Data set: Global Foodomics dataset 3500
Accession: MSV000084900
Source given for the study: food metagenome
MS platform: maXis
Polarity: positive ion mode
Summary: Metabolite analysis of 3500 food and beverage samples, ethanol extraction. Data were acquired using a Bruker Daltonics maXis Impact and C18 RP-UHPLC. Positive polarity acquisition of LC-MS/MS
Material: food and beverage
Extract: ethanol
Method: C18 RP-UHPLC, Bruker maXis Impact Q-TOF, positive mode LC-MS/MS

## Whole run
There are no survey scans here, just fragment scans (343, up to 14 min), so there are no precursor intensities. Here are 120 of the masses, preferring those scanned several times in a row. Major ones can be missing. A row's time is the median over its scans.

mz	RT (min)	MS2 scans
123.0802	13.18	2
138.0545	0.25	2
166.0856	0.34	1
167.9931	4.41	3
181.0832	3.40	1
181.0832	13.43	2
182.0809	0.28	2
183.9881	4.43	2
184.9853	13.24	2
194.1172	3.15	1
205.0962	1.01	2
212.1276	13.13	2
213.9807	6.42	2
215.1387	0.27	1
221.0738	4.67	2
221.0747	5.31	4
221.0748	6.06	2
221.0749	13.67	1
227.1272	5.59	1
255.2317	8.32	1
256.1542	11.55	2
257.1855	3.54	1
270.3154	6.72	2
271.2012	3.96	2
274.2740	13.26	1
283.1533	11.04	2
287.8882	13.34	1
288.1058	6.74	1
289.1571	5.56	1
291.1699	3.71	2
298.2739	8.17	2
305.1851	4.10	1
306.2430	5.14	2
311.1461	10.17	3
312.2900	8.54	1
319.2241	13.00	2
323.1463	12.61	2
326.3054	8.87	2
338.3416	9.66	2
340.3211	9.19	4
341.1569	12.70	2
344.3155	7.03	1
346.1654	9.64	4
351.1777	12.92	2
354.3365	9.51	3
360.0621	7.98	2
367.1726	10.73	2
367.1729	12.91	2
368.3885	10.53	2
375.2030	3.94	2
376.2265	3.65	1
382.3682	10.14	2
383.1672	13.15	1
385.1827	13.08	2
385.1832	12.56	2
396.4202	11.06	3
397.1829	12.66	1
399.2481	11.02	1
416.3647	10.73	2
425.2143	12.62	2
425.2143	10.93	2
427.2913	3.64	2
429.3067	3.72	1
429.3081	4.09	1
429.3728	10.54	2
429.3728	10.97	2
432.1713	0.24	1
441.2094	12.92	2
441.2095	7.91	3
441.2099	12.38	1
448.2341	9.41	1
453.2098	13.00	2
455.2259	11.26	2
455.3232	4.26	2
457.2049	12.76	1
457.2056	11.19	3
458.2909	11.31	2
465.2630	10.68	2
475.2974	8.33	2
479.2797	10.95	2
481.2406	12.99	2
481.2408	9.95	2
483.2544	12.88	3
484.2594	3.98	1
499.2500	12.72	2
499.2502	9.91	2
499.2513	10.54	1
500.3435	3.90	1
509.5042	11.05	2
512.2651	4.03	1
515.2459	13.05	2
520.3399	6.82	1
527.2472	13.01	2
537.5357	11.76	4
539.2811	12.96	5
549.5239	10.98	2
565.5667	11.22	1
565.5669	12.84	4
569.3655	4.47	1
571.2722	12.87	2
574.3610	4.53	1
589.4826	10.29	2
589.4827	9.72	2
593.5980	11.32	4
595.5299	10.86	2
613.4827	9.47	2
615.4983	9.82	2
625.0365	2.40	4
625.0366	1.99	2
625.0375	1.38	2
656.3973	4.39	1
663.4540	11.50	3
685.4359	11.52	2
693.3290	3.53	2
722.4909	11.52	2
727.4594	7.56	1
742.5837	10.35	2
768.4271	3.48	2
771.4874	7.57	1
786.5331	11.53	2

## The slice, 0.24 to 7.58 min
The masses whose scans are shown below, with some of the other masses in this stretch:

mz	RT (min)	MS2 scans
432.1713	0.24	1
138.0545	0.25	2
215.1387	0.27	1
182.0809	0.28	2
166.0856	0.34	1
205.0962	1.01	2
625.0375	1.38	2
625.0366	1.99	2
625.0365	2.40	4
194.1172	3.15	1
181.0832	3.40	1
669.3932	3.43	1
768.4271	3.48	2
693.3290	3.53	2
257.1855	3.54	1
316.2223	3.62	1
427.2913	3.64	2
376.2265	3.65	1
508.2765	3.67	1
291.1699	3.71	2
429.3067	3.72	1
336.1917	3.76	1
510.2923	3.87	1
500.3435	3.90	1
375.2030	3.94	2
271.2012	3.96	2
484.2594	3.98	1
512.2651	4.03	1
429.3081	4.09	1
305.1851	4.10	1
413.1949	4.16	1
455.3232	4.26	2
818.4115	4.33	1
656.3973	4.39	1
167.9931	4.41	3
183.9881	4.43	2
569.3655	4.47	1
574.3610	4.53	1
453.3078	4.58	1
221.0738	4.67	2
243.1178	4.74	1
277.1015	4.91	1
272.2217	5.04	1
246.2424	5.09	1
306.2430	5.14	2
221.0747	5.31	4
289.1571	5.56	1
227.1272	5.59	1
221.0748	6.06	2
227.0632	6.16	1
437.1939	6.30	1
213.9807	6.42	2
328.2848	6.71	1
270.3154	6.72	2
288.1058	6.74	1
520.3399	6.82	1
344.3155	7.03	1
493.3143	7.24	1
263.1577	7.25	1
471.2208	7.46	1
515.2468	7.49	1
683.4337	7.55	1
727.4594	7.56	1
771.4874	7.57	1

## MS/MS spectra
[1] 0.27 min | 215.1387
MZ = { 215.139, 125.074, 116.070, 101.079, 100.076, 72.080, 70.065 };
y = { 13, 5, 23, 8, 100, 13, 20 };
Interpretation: C10H19N2O3+; most likely C10H18N2O3 as [M+H]+. No structure assigned. Confidence 0.96.
Possible structures for C10H18N2O3 [M+H]+ (probability):
CN1CCOC(C(=O)N2CCOCC2)C1 (in silico): 0.06
(4-methylmorpholin-2-yl)-(oxazinan-2-yl)methanone, CN1CCOC(C(=O)N2CCCCO2)C1: 0.05
1,2-dimorpholin-4-ylethanone, O=C(CN1CCOCC1)N1CCOCC1: 0.04
(4-methylmorpholin-3-yl)-morpholin-4-ylmethanone, CN1CCOCC1C(=O)N1CCOCC1: 0.04
not listed: 0.81
Peak assignments:
70.065 C4H8N+
72.080 C4H10N+
100.076 C5H10NO+
116.070 C5H10NO2+ loss of C5H9NO
215.139 C10H19N2O3+ precursor

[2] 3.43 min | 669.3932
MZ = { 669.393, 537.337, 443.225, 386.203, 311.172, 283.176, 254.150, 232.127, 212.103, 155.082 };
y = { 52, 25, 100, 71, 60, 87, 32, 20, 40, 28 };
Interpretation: No confident formula. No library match.

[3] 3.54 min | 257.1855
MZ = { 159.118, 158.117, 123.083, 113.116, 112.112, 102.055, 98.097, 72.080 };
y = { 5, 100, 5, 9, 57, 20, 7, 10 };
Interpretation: C13H25N2O3+; most likely C13H24N2O3 as [M+H]+. No structure assigned. Confidence 0.98. Class: Carboxylic acids and derivatives.
Possible structures for C13H24N2O3 [M+H]+ (probability):
CC(C)CC(NC(C)C(=O)N1CCCC1)C(=O)O: 0.42
not listed: 0.58
Peak assignments:
72.080 C4H10N+
98.097 C6H12N+
102.055 C4H8NO2+
112.112 C7H14N+
158.117 C8H16NO2+ loss of C5H9NO

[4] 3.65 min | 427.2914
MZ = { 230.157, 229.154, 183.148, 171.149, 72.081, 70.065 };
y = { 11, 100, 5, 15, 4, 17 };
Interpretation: C21H39N4O5+; most likely C21H38N4O5 as [M+H]+. No structure assigned. Confidence 0.95.
Peak assignments:
70.065 C4H8N+
72.081 C4H10N+
171.149 C9H19N2O+
183.148 C10H19N2O+
229.154 C11H21N2O3+

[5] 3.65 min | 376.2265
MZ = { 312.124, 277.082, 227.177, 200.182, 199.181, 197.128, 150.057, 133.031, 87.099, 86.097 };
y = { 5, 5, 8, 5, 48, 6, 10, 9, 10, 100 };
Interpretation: [M+H]+ of C17H33N3O4S; a weak lead is Leu-Ile-Met, CCC(C)C(NC(=O)C(N)CC(C)C)C(=O)NC(CCSC)C(=O)O or something close to it. Confidence 0.51.
Peak assignments:
86.097 C5H12N+
133.031 C5H9O2S+
150.057 C5H12NO2S+
197.128 C10H17N2O2+

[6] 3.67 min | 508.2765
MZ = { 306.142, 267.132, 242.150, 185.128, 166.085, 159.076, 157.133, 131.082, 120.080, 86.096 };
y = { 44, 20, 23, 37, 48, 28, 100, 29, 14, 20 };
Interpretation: C24H38N5O7+; most likely C24H37N5O7 as [M+H]+. No structure assigned. Confidence 0.98. Class: Polypeptides.
Possible structures for C24H37N5O7 [M+H]+ (probability):
CC(C)CC(NC(=O)C(C)N)C(=O)NCC(=O)NC(C(=O)NC(Cc1ccccc1)C(=O)O)C(C)O (in silico): 0.13
CCC(C)C(NC(=O)C(C)N)C(=O)NCC(=O)NC(C(=O)NC(Cc1ccccc1)C(=O)O)C(C)O (in silico): 0.03
not listed: 0.84
Peak assignments:
86.096 C5H12N+
120.080 C8H10N+
131.082 C5H11N2O2+
157.133 C8H17N2O+
159.076 C6H11N2O3+
166.085 C9H12NO2+
185.128 C9H17N2O2+
267.132 C13H19N2O4+
306.142 C15H20N3O4+

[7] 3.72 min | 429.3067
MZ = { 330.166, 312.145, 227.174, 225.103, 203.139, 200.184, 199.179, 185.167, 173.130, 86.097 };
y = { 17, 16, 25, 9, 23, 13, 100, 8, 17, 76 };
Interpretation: C21H41N4O5+; most likely C21H40N4O5 as [M+H]+. No structure assigned. Confidence 0.94. Class: Polypeptides.
Peak assignments:
86.097 C5H12N+
199.179 C11H23N2O+
203.139 C9H19N2O3+
227.174 C12H23N2O2+

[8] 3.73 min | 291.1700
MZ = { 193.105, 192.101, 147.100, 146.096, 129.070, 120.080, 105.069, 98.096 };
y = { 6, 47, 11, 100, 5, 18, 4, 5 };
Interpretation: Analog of Valylphenylalanine (CC(C)C(N)C(=O)NC(Cc1ccccc1)C(=O)O); mass difference +26.0157, +C2H2. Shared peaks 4, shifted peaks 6. So [M+H]+ of C16H22N2O3. The link is tentative.
Peak assignments:
98.096 C6H12N+
105.069 C8H9+
120.080 C8H10N+
129.070 C10H9+
146.096 C10H12N+
192.101 C11H14NO2+ loss of C5H9NO

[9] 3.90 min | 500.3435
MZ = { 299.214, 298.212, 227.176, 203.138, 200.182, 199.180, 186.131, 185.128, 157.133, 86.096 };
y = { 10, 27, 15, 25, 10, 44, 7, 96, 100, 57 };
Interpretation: C24H46N5O6+; most likely C24H45N5O6 as [M+H]+. No structure assigned. Confidence 0.96.
Peak assignments:
86.096 C5H12N+
157.133 C8H17N2O+
185.128 C9H17N2O2+
199.180 C11H23N2O+
203.138 C9H19N2O3+
227.176 C12H23N2O2+
298.212 C15H28N3O3+

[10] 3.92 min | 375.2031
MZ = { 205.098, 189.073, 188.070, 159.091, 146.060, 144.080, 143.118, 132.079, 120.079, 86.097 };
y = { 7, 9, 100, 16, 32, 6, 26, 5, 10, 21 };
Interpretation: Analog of Val-trp (CC(C)C(N)C(=O)NC(Cc1c[nH]c2ccccc12)C(=O)O); mass difference +71.0371, +C3H5NO. (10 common, 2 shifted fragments) Likely C19H26N4O4, observed as [M+H]+. Treat the relationship as a lead only.
Peak assignments:
86.097 C5H12N+
120.079 C8H10N+
132.079 C9H10N+
143.118 C7H15N2O+
144.080 C10H10N+
146.060 C9H8NO+
159.091 C10H11N2+
188.070 C11H10NO2+
205.098 C11H13N2O2+

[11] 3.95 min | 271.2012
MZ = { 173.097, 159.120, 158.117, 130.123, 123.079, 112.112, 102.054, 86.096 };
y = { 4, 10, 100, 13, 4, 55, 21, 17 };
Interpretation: C14H27N2O3+; most likely C14H26N2O3 as [M+H]+. No structure assigned. Confidence 0.96. Class: Carboxylic acids and derivatives.
Possible structures for C14H26N2O3 [M+H]+ (probability):
CC(C)CC(NC(C)C(=O)NC1CCCC1)C(=O)O: 0.45
CC(C)CC(NC(C)C(=O)N1CCCCC1)C(=O)O: 0.19
not listed: 0.36
Peak assignments:
86.096 C5H12N+
102.054 C4H8NO2+
112.112 C7H14N+
130.123 C7H16NO+
158.117 C8H16NO2+

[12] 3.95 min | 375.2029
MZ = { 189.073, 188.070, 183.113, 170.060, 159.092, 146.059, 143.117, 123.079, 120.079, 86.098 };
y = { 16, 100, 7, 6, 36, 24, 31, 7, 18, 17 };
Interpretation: C19H27N4O4+; most likely C19H26N4O4 as [M+H]+. No structure assigned. Confidence 0.98.
Possible structures for C19H26N4O4 [M+H]+ (probability):
CC(C)CC(NC(=O)CN)C(=O)NC(Cc1c[nH]c2ccccc12)C(=O)O: 0.07
CCC(C)C(NC(=O)CN)C(=O)NC(Cc1c[nH]c2ccccc12)C(=O)O: 0.04
not listed: 0.89
Peak assignments:
143.117 C7H15N2O+
146.059 C9H8NO+
159.092 C10H11N2+
170.060 C11H8NO+
183.113 C9H15N2O2+
188.070 C11H10NO2+

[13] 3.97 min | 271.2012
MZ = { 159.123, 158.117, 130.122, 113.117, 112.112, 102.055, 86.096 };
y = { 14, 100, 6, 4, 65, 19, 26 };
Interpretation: C14H27N2O3+; most likely C14H26N2O3 as [M+H]+. No structure assigned. Confidence 0.96. Class: Carboxylic acids and derivatives.
Possible structures for C14H26N2O3 [M+H]+ (probability):
CC(C)CC(NC(C)C(=O)NC1CCCC1)C(=O)O: 0.45
CC(C)CC(NC(C)C(=O)N1CCCCC1)C(=O)O: 0.19
not listed: 0.36
Peak assignments:
86.096 C5H12N+
102.055 C4H8NO2+
112.112 C7H14N+
130.122 C7H16NO+
158.117 C8H16NO2+

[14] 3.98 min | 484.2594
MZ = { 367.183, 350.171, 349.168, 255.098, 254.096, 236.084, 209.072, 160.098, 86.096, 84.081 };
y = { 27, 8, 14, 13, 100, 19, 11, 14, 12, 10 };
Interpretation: Small ions: 86.096 C5H12N+, 84.081 C5H10N+. No confident formula. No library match.

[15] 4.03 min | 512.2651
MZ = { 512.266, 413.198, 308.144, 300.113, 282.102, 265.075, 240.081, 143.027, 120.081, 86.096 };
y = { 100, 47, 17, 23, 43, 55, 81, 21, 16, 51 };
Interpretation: Small ions: 120.081 C8H10N+, 86.096 C5H12N+. Often a marker: 120.081 (phenylalanine immonium), 86.096 (leucine or isoleucine immonium); isomers are possible. No confident formula. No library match.

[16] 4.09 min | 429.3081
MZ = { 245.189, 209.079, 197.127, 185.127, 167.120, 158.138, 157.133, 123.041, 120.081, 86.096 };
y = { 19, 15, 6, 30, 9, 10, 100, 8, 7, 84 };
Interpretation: C21H41N4O5+; most likely C21H40N4O5 as [M+H]+. No structure assigned. Confidence 0.96. Class: Polypeptides.
Possible structures for C21H40N4O5 [M+H]+ (probability):
CC(C)CC(NC(=O)C(CC(C)C)NC(=O)C(CC(C)C)NC(=O)C(C)N)C(=O)O (in silico): 0.09
CCC(C)C(NC(=O)C(CC(C)C)NC(=O)C(CC(C)C)NC(=O)C(C)N)C(=O)O (in silico): 0.03
not listed: 0.88
Peak assignments:
86.096 C5H12N+
120.081 C8H10N+
157.133 C8H17N2O+
185.127 C9H17N2O2+
197.127 C10H17N2O2+

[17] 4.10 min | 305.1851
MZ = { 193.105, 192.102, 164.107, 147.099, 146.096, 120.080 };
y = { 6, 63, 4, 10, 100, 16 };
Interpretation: C17H25N2O3+; most likely C17H24N2O3 as [M+H]+. No structure assigned. Confidence 0.94. Class: Carboxylic acids and derivatives.
Possible structures for C17H24N2O3 [M+H]+ (probability):
CC(NC(Cc1ccccc1)C(=O)O)C(=O)NC1CCCC1 (in silico): 0.18
not listed: 0.82
Peak assignments:
120.080 C8H10N+
146.096 C10H12N+
164.107 C10H14NO+
192.102 C11H14NO2+

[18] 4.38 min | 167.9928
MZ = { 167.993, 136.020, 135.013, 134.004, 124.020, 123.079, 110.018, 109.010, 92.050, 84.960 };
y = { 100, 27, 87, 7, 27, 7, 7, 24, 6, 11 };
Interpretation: Neutral formula C7H5NS2 ([M+H]+); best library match 2-Mercaptobenzothiazole, SMILES S=c1[nH]c2ccccc2s1. (Benzothiazoles).
Peak assignments:
92.050 C6H6N+ loss of CS2
109.010 C6H5S+ loss of CHNS
124.020 C6H6NS+ loss of CS
135.013 C7H5NS+•
136.020 C7H6NS+ loss of S
167.993 C7H6NS2+ precursor

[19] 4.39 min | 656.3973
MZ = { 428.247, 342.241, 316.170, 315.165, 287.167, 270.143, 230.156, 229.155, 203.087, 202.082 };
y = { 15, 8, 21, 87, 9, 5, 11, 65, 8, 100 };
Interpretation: C30H54N7O9+; most likely C30H53N7O9 as [M+H]+. No structure assigned. Confidence 0.75.
Possible structures for C30H53N7O9 [M+H]+ (probability):
CCC(C)C(NC(=O)C1CCCN1C(=O)C(NC(=O)C(NC(=O)C(CC(N)=O)NC(=O)C(N)CO)C(C)CC)C(C)CC)C(=O)O (in silico): 0.11
not listed: 0.89
Peak assignments:
229.155 C11H21N2O3+
270.143 C12H20N3O4+
287.167 C7H23N6O6+
342.241 C22H32NO2+

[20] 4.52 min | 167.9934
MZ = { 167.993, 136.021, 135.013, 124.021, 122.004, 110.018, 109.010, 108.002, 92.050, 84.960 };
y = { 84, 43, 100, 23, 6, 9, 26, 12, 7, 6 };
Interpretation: 2-Mercaptobenzothiazole, C7H5NS2, [M+H]+, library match (level 2). SMILES S=c1[nH]c2ccccc2s1. (Benzothiazoles).
Peak assignments:
92.050 C6H6N+ loss of CS2
108.002 C6H4S+•
109.010 C6H5S+ loss of CHNS
124.021 C6H6NS+ loss of CS
135.013 C7H5NS+•
136.021 C7H6NS+ loss of S
167.993 C7H6NS2+ precursor

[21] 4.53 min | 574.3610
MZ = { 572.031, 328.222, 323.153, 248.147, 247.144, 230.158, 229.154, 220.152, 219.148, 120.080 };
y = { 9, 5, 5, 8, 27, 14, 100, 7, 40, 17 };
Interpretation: Ion formula probably C30H48N5O6+. Confidence 0.61.
Peak assignments:
120.080 C8H10N+
219.148 C13H19N2O+
229.154 C11H21N2O3+
247.144 C14H19N2O2+
328.222 C16H30N3O4+

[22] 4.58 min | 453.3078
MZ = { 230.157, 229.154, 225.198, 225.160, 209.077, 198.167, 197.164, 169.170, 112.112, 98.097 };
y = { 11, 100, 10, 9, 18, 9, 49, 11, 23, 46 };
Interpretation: Ion formula probably C23H41N4O5+. Confidence 0.87.
Peak assignments:
98.097 C6H12N+
112.112 C7H14N+
169.170 C10H21N2+
197.164 C11H21N2O+
225.160 C12H21N2O2+
229.154 C11H21N2O3+

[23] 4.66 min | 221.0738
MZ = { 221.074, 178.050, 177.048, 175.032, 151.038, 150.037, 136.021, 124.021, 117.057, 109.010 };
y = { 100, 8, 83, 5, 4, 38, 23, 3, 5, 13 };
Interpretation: Neutral formula C11H12N2OS ([M+H]+); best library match 2-(4-Morpholinyl)benzothiazole, SMILES c1ccc2sc(N3CCOCC3)nc2c1. Compound class: Organoheterocyclic compounds / Benzothiazoles.
Peak assignments:
124.021 C6H6NS+ loss of C5H7NO
136.021 C7H6NS+ (piece *c1nc2ccccc2s1)
150.037 C8H8NS+ loss of C3H5NO
175.032 C9H7N2S+ loss of C2H6O
177.048 C9H9N2S+ loss of C2H4O
221.074 C11H13N2OS+ precursor

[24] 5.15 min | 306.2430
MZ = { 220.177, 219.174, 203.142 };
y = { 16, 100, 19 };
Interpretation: Ion formula C19H32NO2+; adduct and structure open. Confidence 1.00. Class: Benzene and substituted derivatives.
Peak assignments:
203.142 C14H19O+
219.174 C15H23O+ loss of C4H9NO

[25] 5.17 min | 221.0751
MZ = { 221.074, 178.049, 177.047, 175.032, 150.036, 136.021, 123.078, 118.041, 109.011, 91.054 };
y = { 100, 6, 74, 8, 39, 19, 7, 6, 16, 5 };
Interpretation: [M+H]+ of C11H12N2OS. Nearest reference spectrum 2-(4-Morpholinyl)benzothiazole, c1ccc2sc(N3CCOCC3)nc2c1; the fit is partial, so an isomer is as likely. Class: Organoheterocyclic compounds > Benzothiazoles.
Peak assignments:
109.011 C6H5S+
136.021 C7H6NS+ loss of C4H7NO
150.036 C8H8NS+ loss of C3H5NO
175.032 C9H7N2S+ loss of C2H6O
177.047 C9H9N2S+ loss of C2H4O
221.074 C11H13N2OS+ precursor

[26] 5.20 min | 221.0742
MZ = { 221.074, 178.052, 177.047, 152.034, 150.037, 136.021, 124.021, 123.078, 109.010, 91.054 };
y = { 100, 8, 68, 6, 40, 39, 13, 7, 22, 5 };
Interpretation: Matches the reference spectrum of 2-(4-Morpholinyl)benzothiazole. Formula C11H12N2OS, ion [M+H]+, structure c1ccc2sc(N3CCOCC3)nc2c1. Belongs to Benzothiazoles.
Peak assignments:
109.010 C6H5S+
124.021 C6H6NS+ loss of C5H7NO
136.021 C7H6NS+ (piece *c1nc2ccccc2s1)
150.037 C8H8NS+ loss of C3H5NO
177.047 C9H9N2S+ loss of C2H4O
221.074 C11H13N2OS+ precursor

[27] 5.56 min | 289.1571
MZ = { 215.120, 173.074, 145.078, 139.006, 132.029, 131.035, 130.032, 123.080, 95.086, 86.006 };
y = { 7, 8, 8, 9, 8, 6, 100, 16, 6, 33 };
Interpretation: Small ions: 95.086 C7H11+. No confident formula. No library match.

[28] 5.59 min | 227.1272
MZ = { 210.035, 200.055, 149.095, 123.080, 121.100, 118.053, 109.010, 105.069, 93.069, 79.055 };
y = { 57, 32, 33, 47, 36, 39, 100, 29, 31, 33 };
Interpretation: Small ions: 121.100 C9H13+, 93.069 C7H9+, 79.055 C6H7+. No confident formula. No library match.

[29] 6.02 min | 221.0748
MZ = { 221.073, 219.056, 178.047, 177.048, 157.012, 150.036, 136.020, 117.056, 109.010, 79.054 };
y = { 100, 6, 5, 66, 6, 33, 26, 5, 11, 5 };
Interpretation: 2-(4-Morpholinyl)benzothiazole, C11H12N2OS, [M+H]+, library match (level 2). SMILES C1COCCN1c1nc2ccccc2s1. Class: Organoheterocyclic compounds > Benzothiazoles.
Peak assignments:
109.010 C6H5S+
136.020 C7H6NS+ (piece *c1nc2ccccc2s1)
177.048 C9H9N2S+ loss of C2H4O
221.073 C11H13N2OS+ precursor

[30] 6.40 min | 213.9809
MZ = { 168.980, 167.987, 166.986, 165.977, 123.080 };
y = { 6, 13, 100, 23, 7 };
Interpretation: Tentatively 2-(methyldisulfanyl)-1,3-benzothiazole, CSSc1nc2ccccc2s1 (C8H7NS3, [M+H]+). Confidence 0.53. Class: Benzothiazoles.
Possible structures for C8H7NS3 [M+H]+ (probability):
2-(methyldisulfanyl)-1,3-benzothiazole, CSSc1nc2ccccc2s1: 0.53
not listed: 0.47
Peak assignments:
165.977 C7H4NS2+ loss of CH4S
166.986 C7H5NS2+•

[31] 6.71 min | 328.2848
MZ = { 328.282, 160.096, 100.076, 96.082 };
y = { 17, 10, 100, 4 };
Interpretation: Small ions: 100.076 C5H10NO+. Candidate ion formulas, none certain: C19H38NO3+ 0.36. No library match.

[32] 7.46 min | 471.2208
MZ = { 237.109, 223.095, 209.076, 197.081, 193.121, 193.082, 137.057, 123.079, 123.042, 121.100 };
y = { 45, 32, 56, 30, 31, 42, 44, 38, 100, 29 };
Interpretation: No confident formula. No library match.

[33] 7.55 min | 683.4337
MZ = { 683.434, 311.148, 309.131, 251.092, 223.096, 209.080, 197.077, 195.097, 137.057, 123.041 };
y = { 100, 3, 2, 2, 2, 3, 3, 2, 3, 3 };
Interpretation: Ion formula probably C35H64NaO11+. This ion alone may not settle the call. Confidence 0.72.
Peak assignments:
137.057 C6H10NaO2+
197.077 C8H14NaO4+
223.096 C12H15O4+
311.148 C16H23O6+
683.434 C35H64NaO11+ precursor

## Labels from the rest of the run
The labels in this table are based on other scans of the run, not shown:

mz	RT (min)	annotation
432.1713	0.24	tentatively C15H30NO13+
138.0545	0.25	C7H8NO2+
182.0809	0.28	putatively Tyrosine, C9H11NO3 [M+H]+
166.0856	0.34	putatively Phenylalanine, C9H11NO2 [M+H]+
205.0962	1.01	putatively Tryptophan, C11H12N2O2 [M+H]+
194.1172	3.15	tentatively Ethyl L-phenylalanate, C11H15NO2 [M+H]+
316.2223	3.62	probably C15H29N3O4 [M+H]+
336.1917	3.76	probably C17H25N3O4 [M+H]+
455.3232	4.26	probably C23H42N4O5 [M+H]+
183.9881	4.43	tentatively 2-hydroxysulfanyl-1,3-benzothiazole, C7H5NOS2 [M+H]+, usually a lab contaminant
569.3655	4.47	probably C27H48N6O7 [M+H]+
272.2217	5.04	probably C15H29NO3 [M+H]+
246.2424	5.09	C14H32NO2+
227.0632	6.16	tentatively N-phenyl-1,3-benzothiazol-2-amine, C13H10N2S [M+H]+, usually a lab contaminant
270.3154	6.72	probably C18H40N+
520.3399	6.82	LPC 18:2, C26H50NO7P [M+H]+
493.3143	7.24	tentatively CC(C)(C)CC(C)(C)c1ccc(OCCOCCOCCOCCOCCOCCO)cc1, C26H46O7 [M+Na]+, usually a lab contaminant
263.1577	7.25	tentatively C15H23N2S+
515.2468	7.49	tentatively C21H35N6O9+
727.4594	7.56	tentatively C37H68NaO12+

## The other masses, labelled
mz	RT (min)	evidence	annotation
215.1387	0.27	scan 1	probably C10H18N2O3 [M+H]+
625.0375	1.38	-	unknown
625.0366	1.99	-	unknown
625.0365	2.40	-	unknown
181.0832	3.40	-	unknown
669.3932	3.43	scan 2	unknown
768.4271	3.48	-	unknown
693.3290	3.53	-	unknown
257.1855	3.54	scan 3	probably C13H24N2O3 [M+H]+
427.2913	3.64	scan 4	probably C21H38N4O5 [M+H]+
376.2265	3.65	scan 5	tentatively Leu-Ile-Met or an isomer, C17H33N3O4S [M+H]+
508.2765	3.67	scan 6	probably C24H37N5O7 [M+H]+
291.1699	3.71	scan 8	probably C16H22N2O3 [M+H]+
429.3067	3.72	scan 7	probably C21H40N4O5 [M+H]+
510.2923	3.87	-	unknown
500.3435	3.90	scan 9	probably C24H45N5O6 [M+H]+
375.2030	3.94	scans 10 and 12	probably C19H26N4O4 [M+H]+
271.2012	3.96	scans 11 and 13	probably C14H26N2O3 [M+H]+
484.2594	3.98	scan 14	unknown
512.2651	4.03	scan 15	unknown
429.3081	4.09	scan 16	probably C21H40N4O5 [M+H]+
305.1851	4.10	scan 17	probably C17H24N2O3 [M+H]+
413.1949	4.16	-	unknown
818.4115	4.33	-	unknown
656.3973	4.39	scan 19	probably C30H53N7O9 [M+H]+
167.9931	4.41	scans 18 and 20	putatively 2-Mercaptobenzothiazole, C7H5NS2 [M+H]+, usually a lab contaminant
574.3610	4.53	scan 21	tentatively C30H48N5O6+
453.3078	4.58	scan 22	tentatively C23H41N4O5+
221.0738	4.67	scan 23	putatively 2-(4-Morpholinyl)benzothiazole, C11H12N2OS [M+H]+, usually a lab contaminant
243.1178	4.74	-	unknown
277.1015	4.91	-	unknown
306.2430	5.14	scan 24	C19H32NO2+
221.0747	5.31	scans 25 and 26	putatively 2-(4-Morpholinyl)benzothiazole, C11H12N2OS [M+H]+, usually a lab contaminant
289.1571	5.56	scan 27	unknown
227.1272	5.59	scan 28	unknown
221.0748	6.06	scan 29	putatively 2-(4-Morpholinyl)benzothiazole, C11H12N2OS [M+H]+, usually a lab contaminant
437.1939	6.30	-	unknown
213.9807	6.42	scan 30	tentatively 2-(methyldisulfanyl)-1,3-benzothiazole, C8H7NS3 [M+H]+, usually a lab contaminant
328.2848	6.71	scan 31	unknown
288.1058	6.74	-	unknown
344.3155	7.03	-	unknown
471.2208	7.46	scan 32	unknown
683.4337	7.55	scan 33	tentatively C35H64NaO11+
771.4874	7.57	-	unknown